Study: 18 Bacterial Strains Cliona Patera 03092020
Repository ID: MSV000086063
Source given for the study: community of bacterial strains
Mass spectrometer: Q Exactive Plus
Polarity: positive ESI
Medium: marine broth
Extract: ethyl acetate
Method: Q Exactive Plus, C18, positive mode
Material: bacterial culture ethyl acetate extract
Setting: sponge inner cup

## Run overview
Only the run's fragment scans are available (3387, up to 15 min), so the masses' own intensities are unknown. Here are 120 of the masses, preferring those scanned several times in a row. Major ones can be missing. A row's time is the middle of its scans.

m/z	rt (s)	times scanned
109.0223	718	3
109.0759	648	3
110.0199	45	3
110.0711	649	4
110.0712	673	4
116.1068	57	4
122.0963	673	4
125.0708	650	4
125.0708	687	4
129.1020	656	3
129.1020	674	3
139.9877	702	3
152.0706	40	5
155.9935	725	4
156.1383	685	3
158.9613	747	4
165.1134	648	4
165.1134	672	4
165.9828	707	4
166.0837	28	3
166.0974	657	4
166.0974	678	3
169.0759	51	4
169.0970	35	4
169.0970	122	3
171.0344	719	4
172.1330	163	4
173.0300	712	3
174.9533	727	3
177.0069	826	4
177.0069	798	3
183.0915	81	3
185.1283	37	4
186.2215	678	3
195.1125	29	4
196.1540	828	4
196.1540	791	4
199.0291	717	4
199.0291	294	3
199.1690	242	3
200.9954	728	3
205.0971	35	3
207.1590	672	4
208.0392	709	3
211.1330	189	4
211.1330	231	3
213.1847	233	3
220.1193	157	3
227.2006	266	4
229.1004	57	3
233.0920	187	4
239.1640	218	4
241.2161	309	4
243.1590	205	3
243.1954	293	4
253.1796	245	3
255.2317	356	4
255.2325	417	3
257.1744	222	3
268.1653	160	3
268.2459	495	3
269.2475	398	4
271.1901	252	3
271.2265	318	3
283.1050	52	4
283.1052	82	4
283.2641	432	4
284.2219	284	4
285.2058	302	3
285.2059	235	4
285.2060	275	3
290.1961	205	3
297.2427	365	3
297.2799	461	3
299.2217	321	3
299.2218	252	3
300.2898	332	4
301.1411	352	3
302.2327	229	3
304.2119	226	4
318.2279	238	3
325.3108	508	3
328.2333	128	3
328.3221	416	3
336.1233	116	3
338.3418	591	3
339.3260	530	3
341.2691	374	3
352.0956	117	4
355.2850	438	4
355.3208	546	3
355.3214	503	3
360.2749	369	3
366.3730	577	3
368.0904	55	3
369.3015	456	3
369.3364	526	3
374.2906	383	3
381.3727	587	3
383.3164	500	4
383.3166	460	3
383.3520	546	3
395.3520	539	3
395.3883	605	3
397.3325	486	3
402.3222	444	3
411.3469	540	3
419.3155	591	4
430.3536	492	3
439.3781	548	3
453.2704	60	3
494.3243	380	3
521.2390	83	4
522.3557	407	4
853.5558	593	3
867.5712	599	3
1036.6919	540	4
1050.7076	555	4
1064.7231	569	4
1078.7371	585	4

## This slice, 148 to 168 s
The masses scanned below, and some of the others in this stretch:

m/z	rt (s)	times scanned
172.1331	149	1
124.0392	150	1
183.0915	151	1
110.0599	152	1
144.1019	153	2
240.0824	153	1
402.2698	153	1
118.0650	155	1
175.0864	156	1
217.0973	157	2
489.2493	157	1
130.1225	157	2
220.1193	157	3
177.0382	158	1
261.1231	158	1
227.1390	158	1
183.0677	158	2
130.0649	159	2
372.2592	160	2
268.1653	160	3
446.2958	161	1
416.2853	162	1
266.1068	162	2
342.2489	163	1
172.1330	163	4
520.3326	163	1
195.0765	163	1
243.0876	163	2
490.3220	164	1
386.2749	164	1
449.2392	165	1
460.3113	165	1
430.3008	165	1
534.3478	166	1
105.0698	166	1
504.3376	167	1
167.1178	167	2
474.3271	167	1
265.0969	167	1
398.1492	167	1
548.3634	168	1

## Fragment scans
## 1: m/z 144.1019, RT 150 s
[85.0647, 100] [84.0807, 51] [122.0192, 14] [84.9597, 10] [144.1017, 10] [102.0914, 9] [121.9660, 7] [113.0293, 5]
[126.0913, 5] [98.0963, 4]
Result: Composition C7H14NO2+; not identified further. (p = 1.00).
Peak formulas, by exact mass:
144.1017 = C7H14NO2+ precursor
126.0913 = C7H12NO+
102.0914 = C5H12NO+
98.0963 = C6H12N+
85.0647 = C5H9O+
84.0807 = C5H10N+

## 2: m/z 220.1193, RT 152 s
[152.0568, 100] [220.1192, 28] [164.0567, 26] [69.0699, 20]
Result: Likely formula C10H13N5O ([M+H]+, ion C10H14N5O+). (p = 0.97).
Peak formulas, by exact mass:
220.1192 = C10H14N5O+ precursor
164.0567 = C6H6N5O+
152.0568 = C5H6N5O+
69.0699 = C5H9+
Chance of each structure for C10H13N5O [M+H]+:
8-oxo-isopentenyladenine, CC(C)=CCNc1ncnc2[nH]c(=O)[nH]c12, p=0.42
6-(3-methylbut-2-enylimino)-3,5-dihydropurin-2-one, CC(C)=CCN=C1NC(=O)NC2=NC=NC21, p=0.18
not listed, p=0.40

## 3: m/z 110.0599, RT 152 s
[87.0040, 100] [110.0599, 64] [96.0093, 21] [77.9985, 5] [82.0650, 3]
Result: Tentative composition C6H8NO+. Some main peaks are unassigned, so the spectrum may be mixed.

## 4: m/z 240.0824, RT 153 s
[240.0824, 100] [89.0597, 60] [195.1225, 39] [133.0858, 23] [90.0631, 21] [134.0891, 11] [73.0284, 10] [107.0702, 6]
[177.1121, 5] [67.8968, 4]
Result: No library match. Formula: undetermined. Low-mass fragments fit 133.0858 C6H13O3+, 107.0702 C4H11O3+, 89.0597 C4H9O2+, 73.0284 C3H5O2+. Often a marker: 133.0858 (polyethylene glycol unit), 89.0597 (polyethylene glycol unit); isomers are possible.

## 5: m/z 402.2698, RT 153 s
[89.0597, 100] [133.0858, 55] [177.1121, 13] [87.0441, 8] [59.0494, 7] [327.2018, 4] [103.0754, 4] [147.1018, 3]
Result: Likely formula C17H36O9 ([M+NH4]+, ion C17H40NO9+). (p = 0.98). Class: Organooxygen compounds.
Peak formulas, by exact mass:
177.1121 = C8H17O4+
133.0858 = C6H13O3+
89.0597 = C4H9O2+
87.0441 = C4H7O2+
59.0494 = C3H7O+
Chance of each structure for C17H36O9 [M+NH4]+:
COCCOCCOCCOCCOCCOCCOCCOCCO, p=0.23
OCCOCCOCCOCCCOCCOCCOCCOCCO (in silico), p=0.06
OCCOCCOCCCOCCOCCOCCOCCOCCO (in silico), p=0.03
not listed, p=0.68

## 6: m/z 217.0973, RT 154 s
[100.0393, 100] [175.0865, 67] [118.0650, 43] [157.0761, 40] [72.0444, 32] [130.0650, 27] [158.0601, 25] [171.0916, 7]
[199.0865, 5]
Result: Composition C12H13N2O2+; not identified further. (p = 1.00). Class: Indoles and derivatives.
Peak formulas, by exact mass:
199.0865 = C12H11N2O+
175.0865 = C10H11N2O+
171.0916 = C11H11N2+
158.0601 = C10H8NO+
157.0761 = C10H9N2+
130.0650 = C9H8N+
118.0650 = C8H8N+
100.0393 = C4H6NO2+
72.0444 = C3H6NO+

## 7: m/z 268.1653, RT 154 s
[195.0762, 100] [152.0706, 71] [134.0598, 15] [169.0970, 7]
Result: Composition C13H22N3O3+; not identified further. This ion alone may not settle the call. (p = 0.94).
Peak formulas, by exact mass:
195.0762 = C9H11N2O3+
169.0970 = C8H13N2O2+
152.0706 = C8H10NO2+
134.0598 = C8H8NO+

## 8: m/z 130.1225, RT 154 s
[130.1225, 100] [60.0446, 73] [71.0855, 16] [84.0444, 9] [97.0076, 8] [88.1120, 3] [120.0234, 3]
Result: Likely formula C7H15NO ([M+H]+, ion C7H16NO+). (p = 0.95).
Peak formulas, by exact mass:
130.1225 = C7H16NO+ precursor
71.0855 = C5H11+
60.0446 = C2H6NO+
Chance of each structure for C7H15NO [M+H]+:
N-(2-methylbutyl)acetamide, CCC(C)CNC(C)=O, p=0.11
N-pentylacetamide, CCCCCNC(C)=O, p=0.09
N-(3-Methylbutyl)acetamide, CC(=O)NCCC(C)C, p=0.07
not listed, p=0.73

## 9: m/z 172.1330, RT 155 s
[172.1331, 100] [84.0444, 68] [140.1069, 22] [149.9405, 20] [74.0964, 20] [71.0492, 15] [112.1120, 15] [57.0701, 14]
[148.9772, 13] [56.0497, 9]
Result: Likely formula C9H17NO2 ([M+H]+, ion C9H18NO2+). (p = 0.73).
Peak formulas, by exact mass:
172.1331 = C9H18NO2+ precursor
140.1069 = C8H14NO+
112.1120 = C7H14N+
84.0444 = C4H6NO+
74.0964 = C4H12N+
71.0492 = C4H7O+
57.0701 = C4H9+
56.0497 = C3H6N+

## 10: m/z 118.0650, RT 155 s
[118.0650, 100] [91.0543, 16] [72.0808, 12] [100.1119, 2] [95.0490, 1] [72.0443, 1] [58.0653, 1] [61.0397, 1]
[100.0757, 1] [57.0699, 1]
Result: Tentative composition C8H8N+. May be an in-source fragment. (p = 0.75).
Peak formulas, by exact mass:
118.0650 = C8H8N+ precursor
91.0543 = C7H7+

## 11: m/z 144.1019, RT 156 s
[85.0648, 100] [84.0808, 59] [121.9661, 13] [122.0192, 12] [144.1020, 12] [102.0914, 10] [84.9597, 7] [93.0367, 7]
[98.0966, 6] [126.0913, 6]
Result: Composition C7H14NO2+; not identified further. (p = 1.00).
Peak formulas, by exact mass:
144.1020 = C7H14NO2+ precursor
126.0913 = C7H12NO+
102.0914 = C5H12NO+
98.0966 = C6H12N+
85.0648 = C5H9O+
84.0808 = C5H10N+

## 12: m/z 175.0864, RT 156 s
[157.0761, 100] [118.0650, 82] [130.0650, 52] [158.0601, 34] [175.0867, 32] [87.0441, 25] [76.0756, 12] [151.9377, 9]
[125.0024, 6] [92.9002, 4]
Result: Composition C10H11N2O+; not identified further. May be an in-source fragment. (p = 1.00).
Peak formulas, by exact mass:
175.0867 = C10H11N2O+ precursor
158.0601 = C10H8NO+
157.0761 = C10H9N2+
130.0650 = C9H8N+
118.0650 = C8H8N+

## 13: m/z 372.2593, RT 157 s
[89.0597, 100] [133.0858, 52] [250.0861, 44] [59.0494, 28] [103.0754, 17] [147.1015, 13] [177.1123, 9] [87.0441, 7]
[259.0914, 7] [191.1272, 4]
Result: Likely formula C16H34O8 ([M+NH4]+, ion C16H38NO8+). (p = 0.96). Class: Organooxygen compounds.
Peak formulas, by exact mass:
191.1272 = C9H19O4+
177.1123 = C8H17O4+
147.1015 = C7H15O3+
133.0858 = C6H13O3+
103.0754 = C5H11O2+
89.0597 = C4H9O2+
87.0441 = C4H7O2+
59.0494 = C3H7O+
Chance of each structure for C16H34O8 [M+NH4]+:
COCCOCCOCCOCCOCCOCCOCCOC, p=0.08
CC(O)COC(C)COCCOCCOCCOCCOCCO (in silico), p=0.06
OCCCOCCOCCOCCOCCOCCOCCCO, p=0.04
not listed, p=0.82

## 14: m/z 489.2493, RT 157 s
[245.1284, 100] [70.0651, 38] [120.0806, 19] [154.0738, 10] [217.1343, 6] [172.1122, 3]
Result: Composition C28H33N4O4+; not identified further. (p = 1.00). Class: Carboxylic acids and derivatives.
Peak formulas, by exact mass:
245.1284 = C14H17N2O2+
217.1343 = C13H17N2O+
120.0806 = C8H10N+
70.0651 = C4H8N+

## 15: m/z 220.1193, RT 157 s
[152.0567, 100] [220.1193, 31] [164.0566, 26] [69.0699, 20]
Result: Likely formula C10H13N5O ([M+H]+, ion C10H14N5O+). (p = 0.97).
Peak formulas, by exact mass:
220.1193 = C10H14N5O+ precursor
164.0566 = C6H6N5O+
152.0567 = C5H6N5O+
69.0699 = C5H9+
Chance of each structure for C10H13N5O [M+H]+:
8-oxo-isopentenyladenine, CC(C)=CCNc1ncnc2[nH]c(=O)[nH]c12, p=0.42
6-(3-methylbut-2-enylimino)-3,5-dihydropurin-2-one, CC(C)=CCN=C1NC(=O)NC2=NC=NC21, p=0.18
not listed, p=0.40

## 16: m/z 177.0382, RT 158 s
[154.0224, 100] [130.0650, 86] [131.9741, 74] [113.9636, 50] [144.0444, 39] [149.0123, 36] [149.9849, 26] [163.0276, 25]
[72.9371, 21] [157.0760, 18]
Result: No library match. Formula: undetermined.

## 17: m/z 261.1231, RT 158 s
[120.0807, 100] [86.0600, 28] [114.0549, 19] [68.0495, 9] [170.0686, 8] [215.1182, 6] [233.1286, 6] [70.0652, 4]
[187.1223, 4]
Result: Formula C14H16N2O3, ion [M+H]+. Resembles cyclo(Phe-4-Hyp) (O=C1NC(Cc2ccccc2)C(=O)N2CC(O)CC12) but not peak for peak; possibly an isomer. The spectrum does not separate it from cyclo(-L-Phe-D-6-Hyp) (O=C1C(Cc2ccccc2)NC(=O)C2(O)CCCN12). (Organic acids and derivatives > Carboxylic acids and derivatives).
Peak formulas, by exact mass:
215.1182 = C13H15N2O+
187.1223 = C12H15N2+
120.0807 = C8H10N+
114.0549 = C5H8NO2+
86.0600 = C4H8NO+
70.0652 = C4H8N+
68.0495 = C4H6N+

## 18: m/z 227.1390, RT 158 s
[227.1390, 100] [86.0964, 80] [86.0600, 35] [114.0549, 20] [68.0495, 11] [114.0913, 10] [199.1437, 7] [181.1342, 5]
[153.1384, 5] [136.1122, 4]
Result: Likely formula C11H18N2O3 ([M+H]+, ion C11H19N2O3+). (p = 0.94). Class: Carboxylic acids and derivatives.
Peak formulas, by exact mass:
227.1390 = C11H19N2O3+ precursor
199.1437 = C10H19N2O2+
181.1342 = C10H17N2O+
153.1384 = C9H17N2+
136.1122 = C9H14N+
114.0913 = C6H12NO+
114.0549 = C5H8NO2+
86.0964 = C5H12N+
86.0600 = C4H8NO+
68.0495 = C4H6N+
Chance of each structure for C11H18N2O3 [M+H]+:
cyclo(L-Leu-L-4-Hyp), CC(C)CC1NC(=O)C2CC(O)CN2C1=O, p=0.06
CC(C)CC1NC(=O)C2C(O)CCN2C1=O, p=0.06
CCC(C)C1NC(=O)C2CC(O)CN2C1=O, p=0.05
CCC(C)C1NC(=O)C2C(O)CCN2C1=O, p=0.05
not listed, p=0.78

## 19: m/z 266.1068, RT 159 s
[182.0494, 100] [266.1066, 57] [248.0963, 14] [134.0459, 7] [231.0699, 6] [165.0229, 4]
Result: [M+H]+ of C11H15N5OS, probably CSc1nc(NCC=C(C)CO)c2[nH]cnc2n1. (p = 0.80). Class: Imidazopyrimidines.
Peak formulas, by exact mass:
266.1066 = C11H16N5OS+ precursor
248.0963 = C11H14N5S+
231.0699 = C11H11N4S+
182.0494 = C6H8N5S+
165.0229 = C6H5N4S+
134.0459 = C5H4N5+
Chance of each structure for C11H15N5OS [M+H]+:
CSc1nc(NCC=C(C)CO)c2[nH]cnc2n1, p=0.80
not listed, p=0.20

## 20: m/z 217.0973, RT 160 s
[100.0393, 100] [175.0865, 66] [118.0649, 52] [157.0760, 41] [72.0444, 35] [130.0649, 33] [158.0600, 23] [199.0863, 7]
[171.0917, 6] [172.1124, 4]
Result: Composition C12H13N2O2+; not identified further. (p = 1.00). Class: Indoles and derivatives.
Peak formulas, by exact mass:
199.0863 = C12H11N2O+
175.0865 = C10H11N2O+
171.0917 = C11H11N2+
158.0600 = C10H8NO+
157.0760 = C10H9N2+
130.0649 = C9H8N+
118.0649 = C8H8N+
100.0393 = C4H6NO2+
72.0444 = C3H6NO+

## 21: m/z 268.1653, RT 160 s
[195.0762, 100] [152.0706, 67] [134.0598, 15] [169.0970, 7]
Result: Composition C13H22N3O3+; not identified further. This ion alone may not settle the call. (p = 0.94).
Peak formulas, by exact mass:
195.0762 = C9H11N2O3+
169.0970 = C8H13N2O2+
152.0706 = C8H10NO2+
134.0598 = C8H8NO+

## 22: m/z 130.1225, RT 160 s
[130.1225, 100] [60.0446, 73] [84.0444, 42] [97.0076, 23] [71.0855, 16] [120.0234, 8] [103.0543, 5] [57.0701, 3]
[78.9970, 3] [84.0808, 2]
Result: Likely formula C7H15NO ([M+H]+, ion C7H16NO+). (p = 0.96).
Peak formulas, by exact mass:
130.1225 = C7H16NO+ precursor
71.0855 = C5H11+
60.0446 = C2H6NO+
Chance of each structure for C7H15NO [M+H]+:
N-(2-methylbutyl)acetamide, CCC(C)CNC(C)=O, p=0.11
N-pentylacetamide, CCCCCNC(C)=O, p=0.09
N-(3-Methylbutyl)acetamide, CC(=O)NCCC(C)C, p=0.07
not listed, p=0.73

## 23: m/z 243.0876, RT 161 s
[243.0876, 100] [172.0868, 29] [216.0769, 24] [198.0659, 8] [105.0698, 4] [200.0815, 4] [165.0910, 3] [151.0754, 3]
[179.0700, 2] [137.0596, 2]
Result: [M+H]+ of C12H10N4O2. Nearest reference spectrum lumichrome, Cc1cc2nc3nc(O)nc(O)c3nc2cc1C; the fit is partial, so an isomer is as likely. Class: Pteridines and derivatives.
Peak formulas, by exact mass:
243.0876 = C12H11N4O2+ precursor
216.0769 = C11H10N3O2+
200.0815 = C11H10N3O+
198.0659 = C11H8N3O+
172.0868 = C10H10N3+

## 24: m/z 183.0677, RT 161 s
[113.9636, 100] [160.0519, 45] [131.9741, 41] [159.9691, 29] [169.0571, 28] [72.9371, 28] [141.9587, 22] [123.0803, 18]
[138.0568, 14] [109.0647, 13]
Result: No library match. Formula: undetermined.

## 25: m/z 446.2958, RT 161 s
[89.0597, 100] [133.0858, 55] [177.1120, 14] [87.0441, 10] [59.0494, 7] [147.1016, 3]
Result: Likely formula C19H40O10 ([M+NH4]+, ion C19H44NO10+). (p = 0.99). Class: Organooxygen compounds.
Peak formulas, by exact mass:
177.1120 = C8H17O4+
133.0858 = C6H13O3+
89.0597 = C4H9O2+
87.0441 = C4H7O2+
59.0494 = C3H7O+
Chance of each structure for C19H40O10 [M+NH4]+:
CC(O)COCCOCCOCCOCCOCCOCCOCCOCCO, p=0.27
CC(CO)OCCOCCOCCOCCOCCOCCOCCOCCO (in silico), p=0.09
nonaethylene glycol monomethyl ether, COCCOCCOCCOCCOCCOCCOCCOCCOCCO, p=0.07
OCCCOCCOCCOCCOCCOCCOCCOCCOCCO (in silico), p=0.04
not listed, p=0.53

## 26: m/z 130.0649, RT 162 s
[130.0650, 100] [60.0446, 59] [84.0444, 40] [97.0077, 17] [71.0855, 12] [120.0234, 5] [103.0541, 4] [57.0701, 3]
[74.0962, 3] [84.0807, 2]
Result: Composition C9H8N+; not identified further. A better scan would help confirm this.

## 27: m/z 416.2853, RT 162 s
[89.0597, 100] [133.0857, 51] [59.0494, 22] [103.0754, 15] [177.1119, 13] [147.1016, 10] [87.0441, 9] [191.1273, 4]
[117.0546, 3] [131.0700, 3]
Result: Likely formula C18H38O9 ([M+NH4]+, ion C18H42NO9+). (p = 0.99). Class: Organooxygen compounds.
Peak formulas, by exact mass:
191.1273 = C9H19O4+
177.1119 = C8H17O4+
147.1016 = C7H15O3+
133.0857 = C6H13O3+
103.0754 = C5H11O2+
89.0597 = C4H9O2+
87.0441 = C4H7O2+
59.0494 = C3H7O+
Chance of each structure for C18H38O9 [M+NH4]+:
CC(O)COC(C)COCCOCCOCCOCCOCCOCCO (in silico), p=0.13
COCCOCCOCCOCCOCCOCCOCCOCCCO, p=0.05
COCCOCCOCCOCCOCCOCCOCCOCCOC, p=0.05
CC(CO)OCC(C)OCCOCCOCCOCCOCCOCCO (in silico), p=0.03
not listed, p=0.74

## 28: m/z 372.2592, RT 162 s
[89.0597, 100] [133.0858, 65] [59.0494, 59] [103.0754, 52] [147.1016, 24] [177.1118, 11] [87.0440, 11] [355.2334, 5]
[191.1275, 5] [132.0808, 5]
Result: Likely formula C16H34O8 ([M+NH4]+, ion C16H38NO8+). (p = 0.98). Class: Organooxygen compounds.
Peak formulas, by exact mass:
355.2334 = C16H35O8+
191.1275 = C9H19O4+
177.1118 = C8H17O4+
147.1016 = C7H15O3+
133.0858 = C6H13O3+
103.0754 = C5H11O2+
89.0597 = C4H9O2+
87.0440 = C4H7O2+
59.0494 = C3H7O+
Chance of each structure for C16H34O8 [M+NH4]+:
COCCOCCOCCOCCOCCOCCOCCOC, p=0.08
CC(O)COC(C)COCCOCCOCCOCCOCCO (in silico), p=0.06
OCCCOCCOCCOCCOCCOCCOCCCO, p=0.04
not listed, p=0.82

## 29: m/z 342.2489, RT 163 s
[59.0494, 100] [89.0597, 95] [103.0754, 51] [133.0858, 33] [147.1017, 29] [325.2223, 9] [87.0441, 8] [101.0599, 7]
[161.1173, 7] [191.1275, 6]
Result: Likely formula C15H32O7 ([M+NH4]+, ion C15H36NO7+). (p = 0.99). Class: Organooxygen compounds.
Peak formulas, by exact mass:
325.2223 = C15H33O7+
161.1173 = C8H17O3+
147.1017 = C7H15O3+
133.0858 = C6H13O3+
103.0754 = C5H11O2+
101.0599 = C5H9O2+
89.0597 = C4H9O2+
87.0441 = C4H7O2+
59.0494 = C3H7O+
Chance of each structure for C15H32O7 [M+NH4]+:
CCOCCOCCOCCOCCOCCOCCOC, p=0.11
COCCOCCCOCCOCCOCCOCCOC (in silico), p=0.08
OCCCOCCCOCCCOCCOCCOCCO (in silico), p=0.03
not listed, p=0.78

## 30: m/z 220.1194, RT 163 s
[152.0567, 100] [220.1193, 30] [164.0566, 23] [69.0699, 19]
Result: Likely formula C10H13N5O ([M+H]+, ion C10H14N5O+). (p = 0.97).
Peak formulas, by exact mass:
220.1193 = C10H14N5O+ precursor
164.0566 = C6H6N5O+
152.0567 = C5H6N5O+
69.0699 = C5H9+
Chance of each structure for C10H13N5O [M+H]+:
8-oxo-isopentenyladenine, CC(C)=CCNc1ncnc2[nH]c(=O)[nH]c12, p=0.42
6-(3-methylbut-2-enylimino)-3,5-dihydropurin-2-one, CC(C)=CCN=C1NC(=O)NC2=NC=NC21, p=0.18
not listed, p=0.40

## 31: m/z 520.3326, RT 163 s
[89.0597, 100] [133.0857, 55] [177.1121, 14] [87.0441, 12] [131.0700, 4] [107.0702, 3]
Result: Level 2: undecaethylene glycol | C22H46O12 | [M+NH4]+ | OCCOCCOCCOCCOCCOCCOCCOCCOCCOCCOCCO Isomers are not excluded. Compound class: Organic oxygen compounds > Organooxygen compounds.
Peak formulas, by exact mass:
177.1121 = C8H17O4+
133.0857 = C6H13O3+
131.0700 = C6H11O3+
89.0597 = C4H9O2+
87.0441 = C4H7O2+

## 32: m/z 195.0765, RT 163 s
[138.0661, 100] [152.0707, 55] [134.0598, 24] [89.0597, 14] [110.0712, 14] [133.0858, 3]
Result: Tentative composition C9H11N2O3+.

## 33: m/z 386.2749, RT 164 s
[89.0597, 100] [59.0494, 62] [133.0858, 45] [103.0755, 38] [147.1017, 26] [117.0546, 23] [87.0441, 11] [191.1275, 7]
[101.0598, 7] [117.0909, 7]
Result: Likely formula C17H36O8 ([M+NH4]+, ion C17H40NO8+). (p = 0.97). Class: Organooxygen compounds.
Peak formulas, by exact mass:
191.1275 = C9H19O4+
147.1017 = C7H15O3+
133.0858 = C6H13O3+
117.0909 = C6H13O2+
117.0546 = C5H9O3+
103.0755 = C5H11O2+
101.0598 = C5H9O2+
89.0597 = C4H9O2+
87.0441 = C4H7O2+
59.0494 = C3H7O+

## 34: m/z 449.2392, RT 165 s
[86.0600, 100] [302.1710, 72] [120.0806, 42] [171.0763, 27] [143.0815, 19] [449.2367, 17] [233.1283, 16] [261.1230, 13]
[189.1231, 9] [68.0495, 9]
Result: Likely formula C22H32N4O6 ([M+H]+, ion C22H33N4O6+). (p = 1.00). Class: Carboxylic acids and derivatives.
Peak formulas, by exact mass:
449.2367 = C22H33N4O6+ precursor
302.1710 = C13H24N3O5+
261.1230 = C14H17N2O3+
233.1283 = C13H17N2O2+
189.1231 = C8H17N2O3+
171.0763 = C7H11N2O3+
143.0815 = C6H11N2O2+
120.0806 = C8H10N+
86.0600 = C4H8NO+
68.0495 = C4H6N+

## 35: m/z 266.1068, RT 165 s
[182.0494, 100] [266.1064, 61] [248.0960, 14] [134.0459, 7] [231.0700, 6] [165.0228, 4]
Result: Composition C11H16N5OS+; not identified further. (p = 1.00). Class: Imidazopyrimidines.
Peak formulas, by exact mass:
266.1064 = C11H16N5OS+ precursor
248.0960 = C11H14N5S+
231.0700 = C11H11N4S+
182.0494 = C6H8N5S+
134.0459 = C5H4N5+

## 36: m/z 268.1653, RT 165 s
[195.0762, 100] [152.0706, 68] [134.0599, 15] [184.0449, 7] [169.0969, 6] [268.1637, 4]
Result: Tentative composition C13H22N3O3+. This ion alone may not settle the call. (p = 0.59).
Peak formulas, by exact mass:
268.1637 = C13H22N3O3+ precursor
195.0762 = C9H11N2O3+
169.0969 = C8H13N2O2+
152.0706 = C8H10NO2+
134.0599 = C8H8NO+

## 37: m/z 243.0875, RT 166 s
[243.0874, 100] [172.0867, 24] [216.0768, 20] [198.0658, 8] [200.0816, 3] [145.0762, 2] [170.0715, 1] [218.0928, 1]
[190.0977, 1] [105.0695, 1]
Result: [M+H]+, C12H10N4O2, Cc1cc2nc3nc(O)nc(O)c3nc2cc1C, lumichrome [level 2]. (Pteridines and derivatives).
Peak formulas, by exact mass:
243.0874 = C12H11N4O2+ precursor
216.0768 = C11H10N3O2+
200.0816 = C11H10N3O+
198.0658 = C11H8N3O+
172.0867 = C10H10N3+
170.0715 = C10H8N3+
145.0762 = C9H9N2+

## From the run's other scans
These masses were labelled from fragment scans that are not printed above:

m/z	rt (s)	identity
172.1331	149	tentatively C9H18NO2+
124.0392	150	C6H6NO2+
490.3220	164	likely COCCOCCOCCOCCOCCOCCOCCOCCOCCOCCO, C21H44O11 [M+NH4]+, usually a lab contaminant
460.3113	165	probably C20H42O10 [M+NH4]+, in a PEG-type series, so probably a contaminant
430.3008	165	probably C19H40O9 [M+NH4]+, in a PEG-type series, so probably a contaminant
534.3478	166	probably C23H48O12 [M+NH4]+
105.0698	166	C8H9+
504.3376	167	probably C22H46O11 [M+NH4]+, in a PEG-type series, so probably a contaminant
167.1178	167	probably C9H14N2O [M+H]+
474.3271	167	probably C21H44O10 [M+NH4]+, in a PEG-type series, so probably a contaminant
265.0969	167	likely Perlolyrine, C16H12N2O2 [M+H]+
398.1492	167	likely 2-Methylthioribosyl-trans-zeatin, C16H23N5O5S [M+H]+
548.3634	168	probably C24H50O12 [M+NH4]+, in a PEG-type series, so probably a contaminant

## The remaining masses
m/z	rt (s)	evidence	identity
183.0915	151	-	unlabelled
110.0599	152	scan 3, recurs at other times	tentatively C6H8NO+ (the spectrum may be mixed) (perhaps background, or a peak's tail)
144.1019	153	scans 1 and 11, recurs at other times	C7H14NO2+ (perhaps background, or a peak's tail)
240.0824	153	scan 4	unlabelled
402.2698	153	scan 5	probably C17H36O9 [M+NH4]+
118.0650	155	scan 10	tentatively C8H8N+
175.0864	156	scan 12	C10H11N2O+
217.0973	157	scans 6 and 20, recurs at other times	C12H13N2O2+ (perhaps background, or a peak's tail)
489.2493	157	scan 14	C28H33N4O4+
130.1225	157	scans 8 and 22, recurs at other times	probably C7H15NO [M+H]+ (perhaps background, or a peak's tail)
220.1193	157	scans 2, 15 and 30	probably C10H13N5O [M+H]+
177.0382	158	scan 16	unlabelled
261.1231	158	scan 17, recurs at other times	tentatively cyclo(Phe-4-Hyp) or an isomer, C14H16N2O3 [M+H]+ (perhaps background, or a peak's tail)
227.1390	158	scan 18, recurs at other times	probably C11H18N2O3 [M+H]+ (perhaps background, or a peak's tail)
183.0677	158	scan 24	unlabelled
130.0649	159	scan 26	probably C9H8N+
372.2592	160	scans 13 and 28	probably C16H34O8 [M+NH4]+, in a PEG-type series, so probably a contaminant
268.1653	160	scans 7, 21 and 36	probably C13H22N3O3+
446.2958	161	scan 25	probably C19H40O10 [M+NH4]+
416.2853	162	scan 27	probably C18H38O9 [M+NH4]+, in a PEG-type series, so probably a contaminant
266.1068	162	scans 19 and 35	likely CSc1nc(NCC=C(C)CO)c2[nH]cnc2n1, C11H15N5OS [M+H]+
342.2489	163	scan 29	probably C15H32O7 [M+NH4]+, in a PEG-type series, so probably a contaminant
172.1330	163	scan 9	probably C9H17NO2 [M+H]+
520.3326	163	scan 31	putatively undecaethylene glycol, C22H46O12 [M+NH4]+, usually a lab contaminant
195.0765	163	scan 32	tentatively C9H11N2O3+
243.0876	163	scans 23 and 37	putatively lumichrome, C12H10N4O2 [M+H]+
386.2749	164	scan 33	probably C17H36O8 [M+NH4]+, in a PEG-type series, so probably a contaminant
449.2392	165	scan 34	probably C22H32N4O6 [M+H]+